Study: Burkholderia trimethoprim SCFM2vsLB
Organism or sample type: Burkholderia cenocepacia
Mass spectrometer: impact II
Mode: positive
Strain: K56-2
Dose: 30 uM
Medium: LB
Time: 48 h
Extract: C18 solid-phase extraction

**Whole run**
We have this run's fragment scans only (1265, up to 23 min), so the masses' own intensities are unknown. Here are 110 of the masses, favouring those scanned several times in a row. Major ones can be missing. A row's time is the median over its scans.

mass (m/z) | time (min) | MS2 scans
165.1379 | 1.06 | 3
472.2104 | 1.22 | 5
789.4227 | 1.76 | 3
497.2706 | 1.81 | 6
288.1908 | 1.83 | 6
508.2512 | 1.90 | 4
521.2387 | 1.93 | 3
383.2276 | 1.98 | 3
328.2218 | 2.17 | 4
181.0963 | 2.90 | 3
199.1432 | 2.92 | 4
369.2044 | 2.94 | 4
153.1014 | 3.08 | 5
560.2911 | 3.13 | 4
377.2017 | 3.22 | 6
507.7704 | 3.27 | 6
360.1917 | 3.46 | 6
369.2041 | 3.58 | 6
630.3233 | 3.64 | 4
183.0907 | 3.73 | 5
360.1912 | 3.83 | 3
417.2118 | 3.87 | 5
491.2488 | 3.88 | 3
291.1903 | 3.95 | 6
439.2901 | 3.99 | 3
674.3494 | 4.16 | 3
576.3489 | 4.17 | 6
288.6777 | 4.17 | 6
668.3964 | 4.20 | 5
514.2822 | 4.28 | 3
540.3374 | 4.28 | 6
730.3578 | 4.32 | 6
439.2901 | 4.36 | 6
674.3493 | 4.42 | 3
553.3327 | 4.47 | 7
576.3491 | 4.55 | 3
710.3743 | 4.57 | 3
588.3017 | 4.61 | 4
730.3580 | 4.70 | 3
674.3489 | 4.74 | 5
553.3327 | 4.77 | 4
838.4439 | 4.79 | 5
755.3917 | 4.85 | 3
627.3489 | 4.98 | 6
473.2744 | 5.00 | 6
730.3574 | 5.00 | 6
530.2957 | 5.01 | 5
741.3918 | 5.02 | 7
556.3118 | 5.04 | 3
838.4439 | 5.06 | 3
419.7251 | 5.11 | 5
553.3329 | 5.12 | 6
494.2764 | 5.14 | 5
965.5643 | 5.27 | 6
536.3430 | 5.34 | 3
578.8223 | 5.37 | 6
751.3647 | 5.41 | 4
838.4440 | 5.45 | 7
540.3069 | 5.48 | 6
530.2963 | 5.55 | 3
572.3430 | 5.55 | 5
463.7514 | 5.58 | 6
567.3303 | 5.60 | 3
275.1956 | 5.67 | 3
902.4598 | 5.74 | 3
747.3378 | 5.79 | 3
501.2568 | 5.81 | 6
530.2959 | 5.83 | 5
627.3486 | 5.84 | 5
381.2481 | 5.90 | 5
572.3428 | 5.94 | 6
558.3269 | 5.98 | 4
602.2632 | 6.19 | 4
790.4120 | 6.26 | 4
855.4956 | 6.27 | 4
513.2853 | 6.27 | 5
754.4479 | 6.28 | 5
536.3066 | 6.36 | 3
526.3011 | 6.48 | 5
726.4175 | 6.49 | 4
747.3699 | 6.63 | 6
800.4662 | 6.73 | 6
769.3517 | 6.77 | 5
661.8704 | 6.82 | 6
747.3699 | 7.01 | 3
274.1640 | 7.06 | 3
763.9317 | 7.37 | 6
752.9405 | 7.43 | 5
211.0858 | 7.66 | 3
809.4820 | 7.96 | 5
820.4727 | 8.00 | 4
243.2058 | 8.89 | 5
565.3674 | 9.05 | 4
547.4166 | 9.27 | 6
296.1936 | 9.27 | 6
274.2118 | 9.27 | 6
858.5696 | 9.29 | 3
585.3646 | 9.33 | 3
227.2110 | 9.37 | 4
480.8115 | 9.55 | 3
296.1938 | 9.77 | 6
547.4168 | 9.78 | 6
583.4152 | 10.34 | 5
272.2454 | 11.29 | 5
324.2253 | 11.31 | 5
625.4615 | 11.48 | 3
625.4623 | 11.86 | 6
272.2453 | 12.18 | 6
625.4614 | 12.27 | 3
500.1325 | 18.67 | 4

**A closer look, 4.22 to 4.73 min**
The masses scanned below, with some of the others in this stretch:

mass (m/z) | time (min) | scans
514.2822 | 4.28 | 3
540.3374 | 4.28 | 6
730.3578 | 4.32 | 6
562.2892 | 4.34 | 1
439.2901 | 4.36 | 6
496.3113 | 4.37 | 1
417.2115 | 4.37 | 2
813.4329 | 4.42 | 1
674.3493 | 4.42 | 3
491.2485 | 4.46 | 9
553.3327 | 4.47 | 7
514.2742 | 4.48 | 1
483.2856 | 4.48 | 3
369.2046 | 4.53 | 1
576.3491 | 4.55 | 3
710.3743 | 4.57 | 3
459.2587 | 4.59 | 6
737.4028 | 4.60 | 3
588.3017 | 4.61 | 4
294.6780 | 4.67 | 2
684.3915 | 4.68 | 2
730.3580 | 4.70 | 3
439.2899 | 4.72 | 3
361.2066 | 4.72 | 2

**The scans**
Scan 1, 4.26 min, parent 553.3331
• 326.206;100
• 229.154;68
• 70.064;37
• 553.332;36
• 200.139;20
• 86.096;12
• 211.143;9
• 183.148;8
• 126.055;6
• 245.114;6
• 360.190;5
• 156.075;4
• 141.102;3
C26H45N6O7+; most likely C26H44N6O7 as [M+H]+. No structure assigned. Likely class: Polypeptides. This scan alone may not settle the call.

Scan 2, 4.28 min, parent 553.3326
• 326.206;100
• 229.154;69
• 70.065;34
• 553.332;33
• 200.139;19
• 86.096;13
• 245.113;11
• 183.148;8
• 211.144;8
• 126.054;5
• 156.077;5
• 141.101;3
[M+H]+ of C26H44N6O7; a weak lead is CCC(C)C(NC(=O)C(N)CC(N)=O)C(=O)N1CCCC1C(=O)N1CCCC1C(=O)NC(CC(C)C)C(=O)O or something close to it. Likely class: Polypeptides. This scan alone may not settle the call.
Possible structures for C26H44N6O7 [M+H]+ (probability):
  CCC(C)C(NC(=O)C(N)CC(N)=O)C(=O)N1CCCC1C(=O)N1CCCC1C(=O)NC(CC(C)C)C(=O)O 28%
  CCC(C)C(NC(=O)C1CCCN1C(=O)C1CCCN1C(=O)C(NC(=O)C(N)CC(N)=O)C(C)CC)C(=O)O (in silico) 8%
  something else 64%

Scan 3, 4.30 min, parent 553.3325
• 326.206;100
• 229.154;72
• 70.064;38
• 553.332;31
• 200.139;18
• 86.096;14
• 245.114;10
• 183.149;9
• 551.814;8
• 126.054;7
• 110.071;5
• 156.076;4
[M+H]+ of C26H44N6O7; a weak lead is CCC(C)C(NC(=O)C(N)CC(N)=O)C(=O)N1CCCC1C(=O)N1CCCC1C(=O)NC(CC(C)C)C(=O)O or something close to it. Likely class: Polypeptides. This scan alone may not settle the call.
Possible structures for C26H44N6O7 [M+H]+ (probability):
  CCC(C)C(NC(=O)C(N)CC(N)=O)C(=O)N1CCCC1C(=O)N1CCCC1C(=O)NC(CC(C)C)C(=O)O 28%
  CCC(C)C(NC(=O)C1CCCN1C(=O)C1CCCN1C(=O)C(NC(=O)C(N)CC(N)=O)C(C)CC)C(=O)O (in silico) 8%
  something else 64%

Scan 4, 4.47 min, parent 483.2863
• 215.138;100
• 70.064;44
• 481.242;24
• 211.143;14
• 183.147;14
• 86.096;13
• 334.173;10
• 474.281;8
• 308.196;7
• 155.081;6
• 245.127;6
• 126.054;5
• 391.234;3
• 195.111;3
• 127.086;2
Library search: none. No formula scored well. By mass alone: 86.096 C5H12N+, 70.064 C4H8N+.

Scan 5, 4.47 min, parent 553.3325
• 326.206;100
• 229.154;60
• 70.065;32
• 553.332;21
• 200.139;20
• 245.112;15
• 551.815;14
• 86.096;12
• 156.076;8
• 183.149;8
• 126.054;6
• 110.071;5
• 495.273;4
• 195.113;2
C26H45N6O7+; most likely C26H44N6O7 as [M+H]+. No structure assigned. Likely class: Polypeptides. This scan alone may not settle the call.

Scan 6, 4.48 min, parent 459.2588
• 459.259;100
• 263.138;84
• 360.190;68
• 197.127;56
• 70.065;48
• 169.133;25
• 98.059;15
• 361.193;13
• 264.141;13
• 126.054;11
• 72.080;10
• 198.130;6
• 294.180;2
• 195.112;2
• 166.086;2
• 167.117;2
C24H35N4O5+; most likely C24H34N4O5 as [M+H]+. No structure assigned. Likely class: Polypeptides.
Possible structures for C24H34N4O5 [M+H]+ (probability):
  CC(C)C(N)C(=O)N1CCCC1C(=O)N1CCCC1C(=O)NC(Cc1ccccc1)C(=O)O (in silico) 22%
  something else 78%

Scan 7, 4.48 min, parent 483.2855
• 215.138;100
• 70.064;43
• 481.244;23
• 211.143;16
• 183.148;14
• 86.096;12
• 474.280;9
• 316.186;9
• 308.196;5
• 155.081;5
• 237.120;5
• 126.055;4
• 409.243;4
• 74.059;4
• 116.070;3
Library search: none. Ranked ion formulas (unconfirmed): C28H39N2O5+ 0.15. By mass alone: 86.096 C5H12N+, 70.064 C4H8N+.

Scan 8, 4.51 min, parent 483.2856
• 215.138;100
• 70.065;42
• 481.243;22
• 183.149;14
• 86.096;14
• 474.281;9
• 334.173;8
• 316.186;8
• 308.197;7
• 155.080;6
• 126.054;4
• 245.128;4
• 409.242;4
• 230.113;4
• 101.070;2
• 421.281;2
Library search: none. Ranked ion formulas (unconfirmed): C28H39N2O5+ 0.13. By mass alone: 86.096 C5H12N+, 70.065 C4H8N+.

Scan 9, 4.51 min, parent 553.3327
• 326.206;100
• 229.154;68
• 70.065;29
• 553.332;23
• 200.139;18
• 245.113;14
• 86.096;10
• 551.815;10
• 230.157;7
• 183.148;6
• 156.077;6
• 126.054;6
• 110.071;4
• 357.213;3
C26H45N6O7+; most likely C26H44N6O7 as [M+H]+. No structure assigned. Likely class: Polypeptides. This scan alone may not settle the call.

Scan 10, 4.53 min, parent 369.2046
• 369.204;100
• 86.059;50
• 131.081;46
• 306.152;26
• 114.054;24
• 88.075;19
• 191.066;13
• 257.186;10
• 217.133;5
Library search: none. No formula scored well. By mass alone: 88.075 C4H10NO+, 86.059 C4H8NO+.

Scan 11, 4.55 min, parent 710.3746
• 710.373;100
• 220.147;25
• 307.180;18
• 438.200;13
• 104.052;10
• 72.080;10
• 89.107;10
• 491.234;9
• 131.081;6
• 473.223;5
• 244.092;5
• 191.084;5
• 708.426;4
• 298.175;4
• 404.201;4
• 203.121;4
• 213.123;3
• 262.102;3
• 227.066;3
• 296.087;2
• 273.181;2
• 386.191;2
C29H56N7O11S+; most likely C29H55N7O11S as [M+H]+. No structure assigned. This scan alone may not settle the call.

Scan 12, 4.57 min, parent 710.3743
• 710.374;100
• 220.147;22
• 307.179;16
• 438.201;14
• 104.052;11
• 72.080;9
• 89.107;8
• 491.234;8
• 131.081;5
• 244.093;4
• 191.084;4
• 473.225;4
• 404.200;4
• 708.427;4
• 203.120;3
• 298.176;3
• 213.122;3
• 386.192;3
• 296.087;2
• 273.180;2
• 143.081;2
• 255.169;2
Tentative composition C29H56N7O11S+. This scan alone may not settle the call.

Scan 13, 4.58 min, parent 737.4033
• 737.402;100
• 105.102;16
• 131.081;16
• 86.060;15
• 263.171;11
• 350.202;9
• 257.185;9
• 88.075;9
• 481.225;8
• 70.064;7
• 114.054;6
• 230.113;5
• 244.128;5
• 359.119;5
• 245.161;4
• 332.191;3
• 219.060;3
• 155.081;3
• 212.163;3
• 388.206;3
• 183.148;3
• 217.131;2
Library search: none. No formula scored well. By mass alone: 105.102 C4H13N2O+, 88.075 C4H10NO+, 86.060 C4H8NO+, 70.064 C4H8N+.

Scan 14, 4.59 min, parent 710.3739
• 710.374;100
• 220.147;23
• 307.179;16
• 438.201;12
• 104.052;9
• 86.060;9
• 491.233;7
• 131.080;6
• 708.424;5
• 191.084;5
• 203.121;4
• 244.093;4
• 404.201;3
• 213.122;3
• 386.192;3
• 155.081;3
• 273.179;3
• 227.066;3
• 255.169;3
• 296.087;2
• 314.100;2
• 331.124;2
Tentative composition C29H56N7O11S+. This scan alone may not settle the call.

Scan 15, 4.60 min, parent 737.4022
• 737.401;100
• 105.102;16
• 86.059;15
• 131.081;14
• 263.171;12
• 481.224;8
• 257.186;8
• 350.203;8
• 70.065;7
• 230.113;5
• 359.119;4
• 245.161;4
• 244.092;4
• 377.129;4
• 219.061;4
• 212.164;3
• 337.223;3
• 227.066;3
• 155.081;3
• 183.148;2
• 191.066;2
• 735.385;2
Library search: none. No formula scored well. By mass alone: 105.102 C4H13N2O+, 86.059 C4H8NO+, 70.065 C4H8N+.

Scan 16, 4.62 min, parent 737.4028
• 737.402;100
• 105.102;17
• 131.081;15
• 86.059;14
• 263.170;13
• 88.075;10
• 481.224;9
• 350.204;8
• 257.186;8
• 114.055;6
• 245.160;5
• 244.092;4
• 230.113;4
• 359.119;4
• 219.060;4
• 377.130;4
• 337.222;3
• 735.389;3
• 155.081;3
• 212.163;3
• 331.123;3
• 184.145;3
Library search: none. No formula scored well. By mass alone: 105.102 C4H13N2O+, 88.075 C4H10NO+, 86.059 C4H8NO+.

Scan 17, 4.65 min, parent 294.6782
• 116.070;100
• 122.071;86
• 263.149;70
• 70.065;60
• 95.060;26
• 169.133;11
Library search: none. No formula scored well. By mass alone: 70.065 C4H8N+.

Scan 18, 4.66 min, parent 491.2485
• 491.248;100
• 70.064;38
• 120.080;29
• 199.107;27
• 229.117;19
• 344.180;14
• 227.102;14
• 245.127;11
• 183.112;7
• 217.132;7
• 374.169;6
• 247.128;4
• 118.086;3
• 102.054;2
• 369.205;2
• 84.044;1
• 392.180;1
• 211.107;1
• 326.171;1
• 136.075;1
C24H35N4O7+; most likely C24H34N4O7 as [M+H]+. No structure assigned. Likely class: Polypeptides.
Possible structures for C24H34N4O7 [M+H]+ (probability):
  CC(C)C(NC(=O)C(CCC(=O)O)NC(=O)C1CCCN1C(=O)C(N)Cc1ccccc1)C(=O)O (in silico) 23%
  something else 77%

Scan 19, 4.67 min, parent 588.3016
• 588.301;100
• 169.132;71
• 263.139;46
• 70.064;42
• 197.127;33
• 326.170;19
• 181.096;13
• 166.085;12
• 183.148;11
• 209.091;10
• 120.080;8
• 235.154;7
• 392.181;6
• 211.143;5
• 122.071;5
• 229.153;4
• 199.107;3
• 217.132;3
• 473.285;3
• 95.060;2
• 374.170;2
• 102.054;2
[M+H]+ of C29H41N5O8; a weak lead is CC(C)C(NC(=O)C1CCCN1)C(=O)NC(CCC(=O)O)C(=O)N1CCCC1C(=O)NC(Cc1ccccc1)C(=O)O or something close to it.

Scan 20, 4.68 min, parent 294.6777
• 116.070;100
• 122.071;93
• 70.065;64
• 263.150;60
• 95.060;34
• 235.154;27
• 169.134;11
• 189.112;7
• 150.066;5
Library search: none. No formula scored well. By mass alone: 70.065 C4H8N+.

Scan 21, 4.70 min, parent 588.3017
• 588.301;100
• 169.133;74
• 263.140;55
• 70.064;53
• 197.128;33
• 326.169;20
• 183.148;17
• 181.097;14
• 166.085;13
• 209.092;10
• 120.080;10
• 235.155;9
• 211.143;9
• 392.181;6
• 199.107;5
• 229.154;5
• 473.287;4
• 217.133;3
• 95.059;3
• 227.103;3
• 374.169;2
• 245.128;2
[M+H]+ of C29H41N5O8; a weak lead is CC(C)C(NC(=O)C1CCCN1)C(=O)NC(CCC(=O)O)C(=O)N1CCCC1C(=O)NC(Cc1ccccc1)C(=O)O or something close to it.

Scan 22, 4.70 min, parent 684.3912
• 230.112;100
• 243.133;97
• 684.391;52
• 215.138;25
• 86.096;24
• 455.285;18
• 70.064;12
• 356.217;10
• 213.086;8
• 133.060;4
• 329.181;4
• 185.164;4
C31H54N7O10+; most likely C31H53N7O10 as [M+H]+. No structure assigned. Likely class: Carboxylic acids and derivatives.

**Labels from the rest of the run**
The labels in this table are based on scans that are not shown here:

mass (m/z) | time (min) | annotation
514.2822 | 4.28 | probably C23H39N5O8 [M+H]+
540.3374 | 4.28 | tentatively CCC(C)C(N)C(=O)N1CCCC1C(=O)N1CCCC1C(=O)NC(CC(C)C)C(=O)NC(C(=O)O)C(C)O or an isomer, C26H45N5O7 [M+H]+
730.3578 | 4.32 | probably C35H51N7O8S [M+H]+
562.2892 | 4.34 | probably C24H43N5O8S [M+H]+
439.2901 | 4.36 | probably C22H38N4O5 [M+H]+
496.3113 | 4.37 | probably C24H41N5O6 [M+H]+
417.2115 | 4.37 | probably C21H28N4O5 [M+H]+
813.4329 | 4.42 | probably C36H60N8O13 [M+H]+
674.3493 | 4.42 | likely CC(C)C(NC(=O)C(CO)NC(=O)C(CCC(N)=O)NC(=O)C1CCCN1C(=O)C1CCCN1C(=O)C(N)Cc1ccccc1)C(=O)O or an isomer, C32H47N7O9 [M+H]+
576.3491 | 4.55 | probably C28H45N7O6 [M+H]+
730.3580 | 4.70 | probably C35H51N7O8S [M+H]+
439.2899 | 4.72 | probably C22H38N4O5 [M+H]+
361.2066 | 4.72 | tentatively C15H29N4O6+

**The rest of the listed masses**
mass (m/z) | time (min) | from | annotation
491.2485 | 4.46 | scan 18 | probably C24H34N4O7 [M+H]+
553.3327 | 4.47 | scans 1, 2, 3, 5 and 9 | tentatively CCC(C)C(NC(=O)C(N)CC(N)=O)C(=O)N1CCCC1C(=O)N1CCCC1C(=O)NC(CC(C)C)C(=O)O or an isomer, C26H44N6O7 [M+H]+
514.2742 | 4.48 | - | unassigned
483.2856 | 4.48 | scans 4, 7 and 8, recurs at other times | unassigned (perhaps background, or a peak's tail)
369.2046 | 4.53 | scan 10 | unassigned
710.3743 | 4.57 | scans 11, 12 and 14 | probably C29H55N7O11S [M+H]+
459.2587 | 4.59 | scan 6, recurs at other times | probably C24H34N4O5 [M+H]+ (perhaps background, or a peak's tail)
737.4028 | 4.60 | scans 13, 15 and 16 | unassigned
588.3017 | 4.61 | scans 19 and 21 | tentatively CC(C)C(NC(=O)C1CCCN1)C(=O)NC(CCC(=O)O)C(=O)N1CCCC1C(=O)NC(Cc1ccccc1)C(=O)O or an isomer, C29H41N5O8 [M+H]+
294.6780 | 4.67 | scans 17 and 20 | unassigned
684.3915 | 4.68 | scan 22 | probably C31H53N7O10 [M+H]+